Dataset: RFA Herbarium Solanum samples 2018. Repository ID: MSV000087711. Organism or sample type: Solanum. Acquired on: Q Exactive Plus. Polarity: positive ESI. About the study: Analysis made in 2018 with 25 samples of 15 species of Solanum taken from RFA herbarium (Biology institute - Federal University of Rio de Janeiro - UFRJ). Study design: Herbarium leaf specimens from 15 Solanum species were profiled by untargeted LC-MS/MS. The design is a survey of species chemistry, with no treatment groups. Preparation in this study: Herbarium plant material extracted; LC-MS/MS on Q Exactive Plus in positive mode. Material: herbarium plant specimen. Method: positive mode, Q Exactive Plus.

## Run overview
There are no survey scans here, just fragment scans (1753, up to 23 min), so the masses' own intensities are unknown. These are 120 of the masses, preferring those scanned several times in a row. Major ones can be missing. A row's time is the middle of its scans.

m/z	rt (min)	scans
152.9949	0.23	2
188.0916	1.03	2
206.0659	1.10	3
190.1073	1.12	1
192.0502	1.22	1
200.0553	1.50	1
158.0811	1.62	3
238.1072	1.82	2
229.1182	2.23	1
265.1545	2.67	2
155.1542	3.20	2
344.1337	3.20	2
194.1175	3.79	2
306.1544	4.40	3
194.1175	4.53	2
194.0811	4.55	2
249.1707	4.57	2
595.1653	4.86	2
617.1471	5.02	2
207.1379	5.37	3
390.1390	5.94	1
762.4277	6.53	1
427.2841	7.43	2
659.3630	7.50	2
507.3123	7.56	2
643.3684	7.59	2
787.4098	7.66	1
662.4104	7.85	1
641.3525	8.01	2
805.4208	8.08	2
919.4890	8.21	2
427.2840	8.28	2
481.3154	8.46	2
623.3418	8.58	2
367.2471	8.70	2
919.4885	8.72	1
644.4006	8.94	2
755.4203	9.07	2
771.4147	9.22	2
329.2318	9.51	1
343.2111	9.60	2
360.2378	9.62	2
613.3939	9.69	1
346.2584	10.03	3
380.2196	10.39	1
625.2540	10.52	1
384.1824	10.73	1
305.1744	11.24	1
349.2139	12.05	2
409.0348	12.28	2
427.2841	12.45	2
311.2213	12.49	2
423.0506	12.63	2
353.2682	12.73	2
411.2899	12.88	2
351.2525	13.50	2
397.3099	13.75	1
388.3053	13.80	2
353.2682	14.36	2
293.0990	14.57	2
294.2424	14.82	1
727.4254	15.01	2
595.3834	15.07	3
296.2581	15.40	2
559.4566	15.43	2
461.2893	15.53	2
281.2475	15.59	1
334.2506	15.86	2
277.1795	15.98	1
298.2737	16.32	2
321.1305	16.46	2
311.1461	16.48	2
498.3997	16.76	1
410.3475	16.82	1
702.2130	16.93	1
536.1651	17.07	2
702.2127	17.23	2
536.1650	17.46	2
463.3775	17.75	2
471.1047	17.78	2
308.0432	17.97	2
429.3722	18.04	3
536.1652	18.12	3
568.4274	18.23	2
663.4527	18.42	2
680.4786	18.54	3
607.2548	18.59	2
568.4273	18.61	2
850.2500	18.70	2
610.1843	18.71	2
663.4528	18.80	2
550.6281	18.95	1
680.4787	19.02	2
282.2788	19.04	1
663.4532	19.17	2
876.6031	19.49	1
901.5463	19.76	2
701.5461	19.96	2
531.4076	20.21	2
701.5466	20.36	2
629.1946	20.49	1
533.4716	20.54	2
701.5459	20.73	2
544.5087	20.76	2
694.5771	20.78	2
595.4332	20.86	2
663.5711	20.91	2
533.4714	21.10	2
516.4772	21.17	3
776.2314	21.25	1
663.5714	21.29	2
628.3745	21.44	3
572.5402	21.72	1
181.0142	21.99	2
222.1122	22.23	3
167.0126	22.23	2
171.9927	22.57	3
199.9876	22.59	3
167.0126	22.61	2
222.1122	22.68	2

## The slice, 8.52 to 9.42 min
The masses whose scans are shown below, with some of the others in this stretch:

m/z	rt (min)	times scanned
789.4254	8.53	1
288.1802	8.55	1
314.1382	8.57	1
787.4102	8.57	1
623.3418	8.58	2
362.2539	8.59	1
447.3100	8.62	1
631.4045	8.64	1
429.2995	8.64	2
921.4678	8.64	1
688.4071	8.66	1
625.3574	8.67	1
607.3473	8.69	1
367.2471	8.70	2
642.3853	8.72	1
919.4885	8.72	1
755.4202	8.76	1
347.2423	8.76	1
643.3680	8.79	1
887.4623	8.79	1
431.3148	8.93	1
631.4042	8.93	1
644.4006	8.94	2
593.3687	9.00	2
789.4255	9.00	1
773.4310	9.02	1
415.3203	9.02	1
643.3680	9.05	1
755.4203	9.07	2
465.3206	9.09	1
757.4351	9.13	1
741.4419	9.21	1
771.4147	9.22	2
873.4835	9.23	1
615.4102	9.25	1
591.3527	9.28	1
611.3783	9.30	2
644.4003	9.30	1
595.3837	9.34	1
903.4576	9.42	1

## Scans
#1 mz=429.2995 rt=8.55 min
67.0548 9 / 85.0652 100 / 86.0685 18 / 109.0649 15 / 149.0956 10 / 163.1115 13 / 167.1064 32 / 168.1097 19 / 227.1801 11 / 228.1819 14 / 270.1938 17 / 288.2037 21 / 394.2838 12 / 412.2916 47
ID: Best ion formula, uncertain: C27H41O4+.
Assigned peaks:
- 67.0548 C5H7+
- 85.0652 C5H9O+
- 109.0649 C7H9O+
- 149.0956 C10H13O+
- 163.1115 C11H15O+
- 167.1064 C10H15O2+
- 227.1801 C17H23+

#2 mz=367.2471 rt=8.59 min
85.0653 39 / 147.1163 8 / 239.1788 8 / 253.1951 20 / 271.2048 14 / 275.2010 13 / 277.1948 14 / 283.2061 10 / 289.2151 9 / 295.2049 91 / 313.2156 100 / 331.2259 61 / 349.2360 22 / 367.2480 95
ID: Composition C21H35O5+; not identified further.
Assigned peaks:
- 85.0653 C5H9O+
- 147.1163 C11H15+
- 239.1788 C18H23+
- 253.1951 C19H25+
- 271.2048 C19H27O+
- 275.2010 C18H27O2+ (loss of C3H8O3)
- 277.1948 C21H25+
- 283.2061 C20H27O+
- 289.2151 C19H29O2+ (loss of C2H6O3)
- 295.2049 C21H27O+
- 313.2156 C21H29O2+ (loss of 3 H2O)
- 331.2259 C21H31O3+ (loss of 2 H2O)
- 349.2360 C21H33O4+ (loss of H2O)
- 367.2480 C21H35O5+ (precursor)

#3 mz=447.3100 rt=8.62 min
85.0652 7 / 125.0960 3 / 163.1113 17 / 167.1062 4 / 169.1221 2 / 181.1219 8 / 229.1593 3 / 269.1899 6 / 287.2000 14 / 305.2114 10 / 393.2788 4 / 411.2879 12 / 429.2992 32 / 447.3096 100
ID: Composition C27H43O5+; not identified further. Likely class: Steroids and steroid derivatives.
Assigned peaks:
- 85.0652 C5H9O+
- 125.0960 C8H13O+
- 163.1113 C11H15O+
- 167.1062 C10H15O2+
- 169.1221 C10H17O2+
- 181.1219 C11H17O2+
- 229.1593 C16H21O+
- 269.1899 C19H25O+
- 287.2000 C19H27O2+
- 305.2114 C19H29O3+
- 393.2788 C27H37O2+ (loss of 3 H2O)
- 411.2879 C27H39O3+ (loss of 2 H2O)
- 429.2992 C27H41O4+ (loss of H2O)
- 447.3096 C27H43O5+ (precursor)

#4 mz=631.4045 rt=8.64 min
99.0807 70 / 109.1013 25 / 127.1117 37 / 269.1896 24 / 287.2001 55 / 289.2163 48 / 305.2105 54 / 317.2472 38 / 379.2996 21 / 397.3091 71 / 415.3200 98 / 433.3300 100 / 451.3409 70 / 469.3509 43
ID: Ion C33H59O11+, likely [M+H]+ of C33H58O11; structure open.
Assigned peaks:
- 99.0807 C6H11O+
- 109.1013 C8H13+
- 127.1117 C8H15O+
- 269.1896 C19H25O+
- 287.2001 C19H27O2+
- 289.2163 C19H29O2+
- 305.2105 C19H29O3+
- 317.2472 C21H33O2+
- 433.3300 C27H45O4+
- 451.3409 C27H47O5+
- 469.3509 C27H49O6+

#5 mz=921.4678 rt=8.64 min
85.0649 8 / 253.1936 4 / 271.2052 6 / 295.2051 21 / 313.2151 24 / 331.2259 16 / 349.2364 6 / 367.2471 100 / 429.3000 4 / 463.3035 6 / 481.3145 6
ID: Best ion formula, uncertain: C44H73O20+.
Assigned peaks:
- 85.0649 C5H9O+
- 271.2052 C19H27O+
- 295.2051 C21H27O+
- 313.2151 C21H29O2+
- 331.2259 C21H31O3+
- 349.2364 C21H33O4+
- 367.2471 C21H35O5+
- 429.3000 C27H41O4+
- 481.3145 C27H45O7+

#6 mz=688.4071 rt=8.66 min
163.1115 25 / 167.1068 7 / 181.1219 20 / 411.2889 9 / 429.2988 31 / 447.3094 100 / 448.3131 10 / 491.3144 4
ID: Small ions: 167.1068 C10H15O2+, 163.1115 C11H15O+.

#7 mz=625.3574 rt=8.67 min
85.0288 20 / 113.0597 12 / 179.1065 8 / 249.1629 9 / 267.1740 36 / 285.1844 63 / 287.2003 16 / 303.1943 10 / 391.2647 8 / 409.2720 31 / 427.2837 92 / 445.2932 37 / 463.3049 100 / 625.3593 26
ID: Ion C33H53O11+, likely [M+H]+ of C33H52O11; structure open.
Assigned peaks:
- 85.0288 C4H5O2+
- 113.0597 C6H9O2+
- 179.1065 C11H15O2+
- 249.1629 C19H21+
- 267.1740 C19H23O+
- 285.1844 C19H25O2+
- 287.2003 C19H27O2+
- 303.1943 C19H27O3+
- 427.2837 C27H39O4+
- 445.2932 C27H41O5+
- 463.3049 C27H43O6+
- 625.3593 C33H53O11+ (precursor)

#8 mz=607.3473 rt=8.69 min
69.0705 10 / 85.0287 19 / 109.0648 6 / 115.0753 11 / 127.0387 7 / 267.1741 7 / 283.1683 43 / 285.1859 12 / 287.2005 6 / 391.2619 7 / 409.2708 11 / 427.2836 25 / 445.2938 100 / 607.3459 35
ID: Composition C33H51O10+; not identified further.
Assigned peaks:
- 69.0705 C5H9+
- 85.0287 C4H5O2+
- 109.0648 C7H9O+
- 115.0753 C6H11O2+
- 127.0387 C6H7O3+
- 267.1741 C19H23O+
- 283.1683 C19H23O2+
- 287.2005 C19H27O2+
- 427.2836 C27H39O4+
- 445.2938 C27H41O5+
- 607.3459 C33H51O10+ (precursor)

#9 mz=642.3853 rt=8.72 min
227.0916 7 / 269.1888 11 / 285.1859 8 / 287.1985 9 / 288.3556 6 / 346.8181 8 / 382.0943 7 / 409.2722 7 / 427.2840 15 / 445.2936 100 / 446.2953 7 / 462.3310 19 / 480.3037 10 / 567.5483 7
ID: Best ion formula, uncertain: C33H56NO11+. Another ion of the same compound would help confirm this.
Assigned peaks:
- 227.0916 C11H15O5+
- 269.1888 C19H25O+
- 445.2936 C27H41O5+

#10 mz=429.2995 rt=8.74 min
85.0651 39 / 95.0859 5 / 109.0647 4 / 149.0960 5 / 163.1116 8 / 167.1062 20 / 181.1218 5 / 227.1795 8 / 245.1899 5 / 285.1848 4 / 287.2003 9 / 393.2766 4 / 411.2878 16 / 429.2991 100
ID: Composition C27H41O4+; not identified further.
Assigned peaks:
- 85.0651 C5H9O+
- 95.0859 C7H11+
- 109.0647 C7H9O+
- 149.0960 C10H13O+
- 163.1116 C11H15O+
- 167.1062 C10H15O2+
- 181.1218 C11H17O2+
- 227.1795 C17H23+
- 245.1899 C17H25O+
- 285.1848 C19H25O2+
- 287.2003 C19H27O2+
- 411.2878 C27H39O3+ (loss of H2O)
- 429.2991 C27H41O4+ (precursor)

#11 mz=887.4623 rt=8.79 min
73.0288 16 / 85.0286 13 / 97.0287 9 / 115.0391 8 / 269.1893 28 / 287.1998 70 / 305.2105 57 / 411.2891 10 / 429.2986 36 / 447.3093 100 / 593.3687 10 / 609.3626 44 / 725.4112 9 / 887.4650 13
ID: Composition C44H71O18+; not identified further.
Assigned peaks:
- 73.0288 C3H5O2+
- 85.0286 C4H5O2+
- 97.0287 C5H5O2+
- 115.0391 C5H7O3+
- 269.1893 C19H25O+
- 287.1998 C19H27O2+
- 305.2105 C19H29O3+
- 411.2891 C27H39O3+
- 429.2986 C27H41O4+
- 447.3093 C27H43O5+
- 593.3687 C33H53O9+
- 609.3626 C33H53O10+
- 725.4112 C38H61O13+
- 887.4650 C44H71O18+ (precursor)

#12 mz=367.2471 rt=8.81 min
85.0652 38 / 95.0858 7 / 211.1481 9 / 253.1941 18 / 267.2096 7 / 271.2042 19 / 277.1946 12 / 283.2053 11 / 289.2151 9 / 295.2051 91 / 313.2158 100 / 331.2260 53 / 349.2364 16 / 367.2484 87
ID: Composition C21H35O5+; not identified further.
Assigned peaks:
- 85.0652 C5H9O+
- 95.0858 C7H11+
- 253.1941 C19H25+
- 267.2096 C20H27+
- 277.1946 C21H25+
- 283.2053 C20H27O+
- 289.2151 C19H29O2+ (loss of C2H6O3)
- 295.2051 C21H27O+
- 313.2158 C21H29O2+ (loss of 3 H2O)
- 331.2260 C21H31O3+ (loss of 2 H2O)
- 349.2364 C21H33O4+ (loss of H2O)
- 367.2484 C21H35O5+ (precursor)

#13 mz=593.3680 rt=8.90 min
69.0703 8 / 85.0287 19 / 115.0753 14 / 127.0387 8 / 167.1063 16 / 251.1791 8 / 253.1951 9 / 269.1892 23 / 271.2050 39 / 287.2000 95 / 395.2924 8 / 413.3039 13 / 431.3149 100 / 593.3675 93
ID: Composition C33H53O9+; not identified further. Likely class: Steroids and steroid derivatives.
Assigned peaks:
- 69.0703 C5H9+
- 85.0287 C4H5O2+
- 115.0753 C6H11O2+
- 127.0387 C6H7O3+
- 167.1063 C10H15O2+
- 251.1791 C19H23+
- 253.1951 C19H25+
- 269.1892 C19H25O+
- 271.2050 C19H27O+
- 287.2000 C19H27O2+
- 413.3039 C27H41O3+
- 431.3149 C27H43O4+
- 593.3675 C33H53O9+ (precursor)

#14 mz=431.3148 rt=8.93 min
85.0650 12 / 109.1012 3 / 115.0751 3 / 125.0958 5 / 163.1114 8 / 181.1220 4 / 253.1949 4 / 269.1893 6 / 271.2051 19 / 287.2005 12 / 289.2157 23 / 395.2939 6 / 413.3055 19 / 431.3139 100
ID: Composition C27H43O4+; not identified further.
Assigned peaks:
- 85.0650 C5H9O+
- 109.1012 C8H13+
- 115.0751 C6H11O2+
- 125.0958 C8H13O+
- 163.1114 C11H15O+
- 181.1220 C11H17O2+
- 253.1949 C19H25+
- 269.1893 C19H25O+
- 271.2051 C19H27O+
- 287.2005 C19H27O2+
- 289.2157 C19H29O2+
- 395.2939 C27H39O2+ (loss of 2 H2O)
- 413.3055 C27H41O3+ (loss of H2O)
- 431.3139 C27H43O4+ (precursor)

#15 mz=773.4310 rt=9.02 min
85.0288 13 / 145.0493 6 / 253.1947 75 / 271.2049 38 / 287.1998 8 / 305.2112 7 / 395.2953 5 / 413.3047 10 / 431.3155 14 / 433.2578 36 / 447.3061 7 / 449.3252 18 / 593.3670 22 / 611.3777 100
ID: Ion C39H65O15+, likely [M+H]+ of C39H64O15; structure open. Likely class: Steroids and steroid derivatives.
Assigned peaks:
- 85.0288 C4H5O2+
- 145.0493 C6H9O4+
- 253.1947 C19H25+
- 271.2049 C19H27O+
- 287.1998 C19H27O2+
- 305.2112 C19H29O3+
- 395.2953 C27H39O2+
- 413.3047 C27H41O3+
- 431.3155 C27H43O4+
- 433.2578 C25H37O6+
- 449.3252 C27H45O5+
- 593.3670 C33H53O9+
- 611.3777 C33H55O10+

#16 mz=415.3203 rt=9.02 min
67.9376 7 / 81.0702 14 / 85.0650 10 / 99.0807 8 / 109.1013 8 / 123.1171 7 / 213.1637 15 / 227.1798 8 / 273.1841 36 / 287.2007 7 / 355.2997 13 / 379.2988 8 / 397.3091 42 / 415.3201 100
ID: Composition C27H43O3+; not identified further.
Assigned peaks:
- 81.0702 C6H9+
- 85.0650 C5H9O+
- 99.0807 C6H11O+
- 109.1013 C8H13+
- 123.1171 C9H15+
- 213.1637 C16H21+
- 227.1798 C17H23+
- 273.1841 C18H25O2+
- 287.2007 C19H27O2+
- 355.2997 C25H39O+ (loss of C2H4O2)
- 379.2988 C27H39O+ (loss of 2 H2O)
- 397.3091 C27H41O2+ (loss of H2O)
- 415.3201 C27H43O3+ (precursor)

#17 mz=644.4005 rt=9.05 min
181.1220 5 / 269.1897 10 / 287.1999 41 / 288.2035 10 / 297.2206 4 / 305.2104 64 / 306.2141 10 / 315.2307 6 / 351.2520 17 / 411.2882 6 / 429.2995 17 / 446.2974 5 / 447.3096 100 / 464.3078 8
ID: Ion C33H58NO11+, likely [M+NH4]+ of C33H54O11; structure open. Likely class: Steroids and steroid derivatives.
Assigned peaks:
- 181.1220 C11H17O2+
- 269.1897 C19H25O+
- 287.1999 C19H27O2+
- 297.2206 C21H29O+
- 305.2104 C19H29O3+
- 315.2307 C21H31O2+
- 351.2520 C21H35O4+
- 447.3096 C27H43O5+

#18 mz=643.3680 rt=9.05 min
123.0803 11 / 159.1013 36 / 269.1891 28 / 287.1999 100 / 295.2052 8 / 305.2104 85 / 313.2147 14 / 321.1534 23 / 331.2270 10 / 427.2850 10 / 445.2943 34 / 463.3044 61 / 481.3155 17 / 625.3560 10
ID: Ion C33H55O12+, likely [M+H]+ of C33H54O12; structure open. Likely class: Steroids and steroid derivatives.
Assigned peaks:
- 123.0803 C8H11O+
- 159.1013 C8H15O3+
- 269.1891 C19H25O+
- 287.1999 C19H27O2+
- 295.2052 C21H27O+
- 305.2104 C19H29O3+
- 321.1534 C14H25O8+
- 331.2270 C21H31O3+
- 445.2943 C27H41O5+
- 463.3044 C27H43O6+
- 481.3155 C27H45O7+
- 625.3560 C33H53O11+ (loss of H2O)

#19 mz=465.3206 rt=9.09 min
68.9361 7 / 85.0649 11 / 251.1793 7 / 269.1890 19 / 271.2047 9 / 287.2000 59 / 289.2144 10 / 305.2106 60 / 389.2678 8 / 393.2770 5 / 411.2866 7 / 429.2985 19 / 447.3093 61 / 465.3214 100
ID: Composition C27H45O6+; not identified further. Likely class: Steroids and steroid derivatives.
Assigned peaks:
- 85.0649 C5H9O+
- 251.1793 C19H23+
- 271.2047 C19H27O+
- 287.2000 C19H27O2+
- 305.2106 C19H29O3+
- 389.2678 C24H37O4+ (loss of C3H8O2)
- 429.2985 C27H41O4+ (loss of 2 H2O)
- 447.3093 C27H43O5+ (loss of H2O)
- 465.3214 C27H45O6+ (precursor)

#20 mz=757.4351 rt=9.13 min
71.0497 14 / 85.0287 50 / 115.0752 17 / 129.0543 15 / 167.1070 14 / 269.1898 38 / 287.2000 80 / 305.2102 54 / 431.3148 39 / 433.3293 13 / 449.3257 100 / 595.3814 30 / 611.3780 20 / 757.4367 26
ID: Ion C39H65O14+, likely [M+H]+ of C39H64O14; structure open.
Assigned peaks:
- 71.0497 C4H7O+
- 85.0287 C4H5O2+
- 115.0752 C6H11O2+
- 129.0543 C6H9O3+
- 167.1070 C10H15O2+
- 269.1898 C19H25O+
- 287.2000 C19H27O2+
- 305.2102 C19H29O3+
- 431.3148 C27H43O4+
- 449.3257 C27H45O5+
- 611.3780 C33H55O10+
- 757.4367 C39H65O14+ (precursor)

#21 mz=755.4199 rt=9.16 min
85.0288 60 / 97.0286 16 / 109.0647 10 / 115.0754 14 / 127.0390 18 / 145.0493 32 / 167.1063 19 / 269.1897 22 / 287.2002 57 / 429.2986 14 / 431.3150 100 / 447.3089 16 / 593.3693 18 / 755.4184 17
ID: Ion C39H63O14+, likely [M+H]+ of C39H62O14; structure open. Likely class: Steroids and steroid derivatives.
Assigned peaks:
- 85.0288 C4H5O2+
- 97.0286 C5H5O2+
- 109.0647 C7H9O+
- 115.0754 C6H11O2+
- 127.0390 C6H7O3+
- 145.0493 C6H9O4+
- 167.1063 C10H15O2+
- 269.1897 C19H25O+
- 287.2002 C19H27O2+
- 429.2986 C27H41O4+
- 431.3150 C27H43O4+
- 447.3089 C27H43O5+
- 593.3693 C33H53O9+
- 755.4184 C39H63O14+ (precursor)
Structure candidates for C39H62O14 [M+H]+, most likely first:
- Pamaqueside, CC1CCC2(OC1)OC1CC3C4CCC5CC(OC6OC(CO)C(OC7OC(CO)C(O)C(O)C7O)C(O)C6O)CCC5(C)C4C(=O)CC3(C)C1C2C 0.31
- none of these 0.69

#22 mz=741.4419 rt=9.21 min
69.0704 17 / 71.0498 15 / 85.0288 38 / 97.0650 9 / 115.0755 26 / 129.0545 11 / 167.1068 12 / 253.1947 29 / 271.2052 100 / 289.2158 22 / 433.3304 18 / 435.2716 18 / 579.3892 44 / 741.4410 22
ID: Tentatively CC1CCC2(OC1)OC1CC3C4CC(O)C5CC(OC6OC(CO)C(OC7OC(C)C(O)C(O)C7O)C(O)C6O)CCC5(C)C4CCC3(C)C1C2C or a related isomer (C39H64O13, [M+H]+).
Assigned peaks:
- 69.0704 C5H9+
- 71.0498 C4H7O+
- 85.0288 C4H5O2+
- 97.0650 C6H9O+
- 115.0755 C6H11O2+
- 129.0545 C6H9O3+
- 167.1068 C10H15O2+
- 253.1947 C19H25+
- 271.2052 C19H27O+
- 289.2158 C19H29O2+
- 433.3304 C27H45O4+
- 579.3892 C33H55O8+
- 741.4410 C39H65O13+ (precursor)

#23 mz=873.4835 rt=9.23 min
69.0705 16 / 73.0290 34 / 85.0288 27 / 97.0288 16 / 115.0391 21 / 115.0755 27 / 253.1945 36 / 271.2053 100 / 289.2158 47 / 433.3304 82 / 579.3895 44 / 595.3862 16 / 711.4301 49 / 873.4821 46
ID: Ion C44H73O17+, likely [M+H]+ of C44H72O17; structure open. Likely class: Steroids and steroid derivatives.
Assigned peaks:
- 69.0705 C5H9+
- 73.0290 C3H5O2+
- 85.0288 C4H5O2+
- 97.0288 C5H5O2+
- 115.0391 C5H7O3+
- 115.0755 C6H11O2+
- 253.1945 C19H25+
- 271.2053 C19H27O+
- 289.2158 C19H29O2+
- 433.3304 C27H45O4+
- 579.3895 C33H55O8+
- 711.4301 C38H63O12+
- 873.4821 C44H73O17+ (precursor)

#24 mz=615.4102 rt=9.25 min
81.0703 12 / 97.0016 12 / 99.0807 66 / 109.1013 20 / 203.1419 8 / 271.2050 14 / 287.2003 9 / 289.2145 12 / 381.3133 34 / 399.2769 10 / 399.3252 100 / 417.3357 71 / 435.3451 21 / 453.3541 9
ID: Ion C33H59O10+, likely [M+H]+ of C33H58O10; structure open.

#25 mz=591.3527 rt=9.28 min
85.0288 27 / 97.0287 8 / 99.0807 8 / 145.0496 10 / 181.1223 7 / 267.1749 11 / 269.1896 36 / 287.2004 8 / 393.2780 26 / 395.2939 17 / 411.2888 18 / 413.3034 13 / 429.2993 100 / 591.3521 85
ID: Composition C33H51O9+; not identified further. Likely class: Steroids and steroid derivatives.
Assigned peaks:
- 85.0288 C4H5O2+
- 97.0287 C5H5O2+
- 99.0807 C6H11O+
- 145.0496 C6H9O4+
- 181.1223 C11H17O2+
- 267.1749 C19H23O+
- 269.1896 C19H25O+
- 287.2004 C19H27O2+
- 393.2780 C27H37O2+
- 395.2939 C27H39O2+
- 411.2888 C27H39O3+
- 413.3034 C27H41O3+
- 429.2993 C27H41O4+
- 591.3521 C33H51O9+ (precursor)

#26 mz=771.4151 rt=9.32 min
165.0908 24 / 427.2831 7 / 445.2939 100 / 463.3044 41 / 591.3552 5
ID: Ion C39H63O15+, likely [M+H]+ of C39H62O15; structure open.
Assigned peaks:
- 165.0908 C10H13O2+
- 427.2831 C27H39O4+
- 445.2939 C27H41O5+
- 463.3044 C27H43O6+

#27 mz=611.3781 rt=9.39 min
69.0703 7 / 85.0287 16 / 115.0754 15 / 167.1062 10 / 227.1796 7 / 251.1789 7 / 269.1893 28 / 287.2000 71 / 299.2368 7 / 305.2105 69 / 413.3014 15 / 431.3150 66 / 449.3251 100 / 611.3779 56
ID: Ion C33H55O10+, likely [M+H]+ of C33H54O10; structure open. Likely class: Steroids and steroid derivatives.
Assigned peaks:
- 69.0703 C5H9+
- 85.0287 C4H5O2+
- 115.0754 C6H11O2+
- 167.1062 C10H15O2+
- 227.1796 C17H23+
- 251.1789 C19H23+
- 269.1893 C19H25O+
- 287.2000 C19H27O2+
- 299.2368 C21H31O+
- 305.2105 C19H29O3+
- 431.3150 C27H43O4+
- 449.3251 C27H45O5+
- 611.3779 C33H55O10+ (precursor)

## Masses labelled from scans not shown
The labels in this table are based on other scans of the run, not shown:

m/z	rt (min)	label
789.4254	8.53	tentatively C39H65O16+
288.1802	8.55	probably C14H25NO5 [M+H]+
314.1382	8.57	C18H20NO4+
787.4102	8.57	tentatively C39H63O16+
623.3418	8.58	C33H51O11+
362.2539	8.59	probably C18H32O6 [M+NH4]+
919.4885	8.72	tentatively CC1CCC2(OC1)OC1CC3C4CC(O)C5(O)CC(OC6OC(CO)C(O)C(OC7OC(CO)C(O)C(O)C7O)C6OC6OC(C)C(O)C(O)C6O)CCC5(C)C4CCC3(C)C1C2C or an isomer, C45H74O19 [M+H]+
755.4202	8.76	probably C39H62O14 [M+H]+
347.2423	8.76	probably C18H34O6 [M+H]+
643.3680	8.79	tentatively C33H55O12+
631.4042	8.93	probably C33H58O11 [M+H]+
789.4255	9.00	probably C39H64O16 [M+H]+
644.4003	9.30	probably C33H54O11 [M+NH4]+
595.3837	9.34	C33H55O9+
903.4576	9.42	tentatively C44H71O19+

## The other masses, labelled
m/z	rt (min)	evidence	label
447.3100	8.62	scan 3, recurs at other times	C27H43O5+ (perhaps background, or a peak's tail)
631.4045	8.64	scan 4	probably C33H58O11 [M+H]+
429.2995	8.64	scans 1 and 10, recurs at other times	tentatively C27H41O4+ (perhaps background, or a peak's tail)
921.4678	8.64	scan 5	tentatively C44H73O20+
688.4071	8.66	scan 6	unassigned
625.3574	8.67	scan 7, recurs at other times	probably C33H52O11 [M+H]+ (perhaps background, or a peak's tail)
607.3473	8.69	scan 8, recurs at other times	C33H51O10+ (perhaps background, or a peak's tail)
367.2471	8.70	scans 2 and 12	C21H35O5+
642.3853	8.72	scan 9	tentatively C33H56NO11+
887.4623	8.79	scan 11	C44H71O18+
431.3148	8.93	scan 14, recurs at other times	C27H43O4+ (perhaps background, or a peak's tail)
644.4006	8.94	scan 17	probably C33H54O11 [M+NH4]+
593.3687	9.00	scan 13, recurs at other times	C33H53O9+ (perhaps background, or a peak's tail)
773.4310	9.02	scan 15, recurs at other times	probably C39H64O15 [M+H]+ (perhaps background, or a peak's tail)
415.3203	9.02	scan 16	C27H43O3+
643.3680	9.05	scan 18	probably C33H54O12 [M+H]+
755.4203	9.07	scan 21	probably C39H62O14 [M+H]+
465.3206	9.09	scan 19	C27H45O6+
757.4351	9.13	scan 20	probably C39H64O14 [M+H]+
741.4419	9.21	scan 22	tentatively CC1CCC2(OC1)OC1CC3C4CC(O)C5CC(OC6OC(CO)C(OC7OC(C)C(O)C(O)C7O)C(O)C6O)CCC5(C)C4CCC3(C)C1C2C or an isomer, C39H64O13 [M+H]+
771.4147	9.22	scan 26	probably C39H62O15 [M+H]+
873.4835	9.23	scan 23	probably C44H72O17 [M+H]+
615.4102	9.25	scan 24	probably C33H58O10 [M+H]+
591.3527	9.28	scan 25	C33H51O9+
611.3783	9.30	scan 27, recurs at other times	probably C33H54O10 [M+H]+ (perhaps background, or a peak's tail)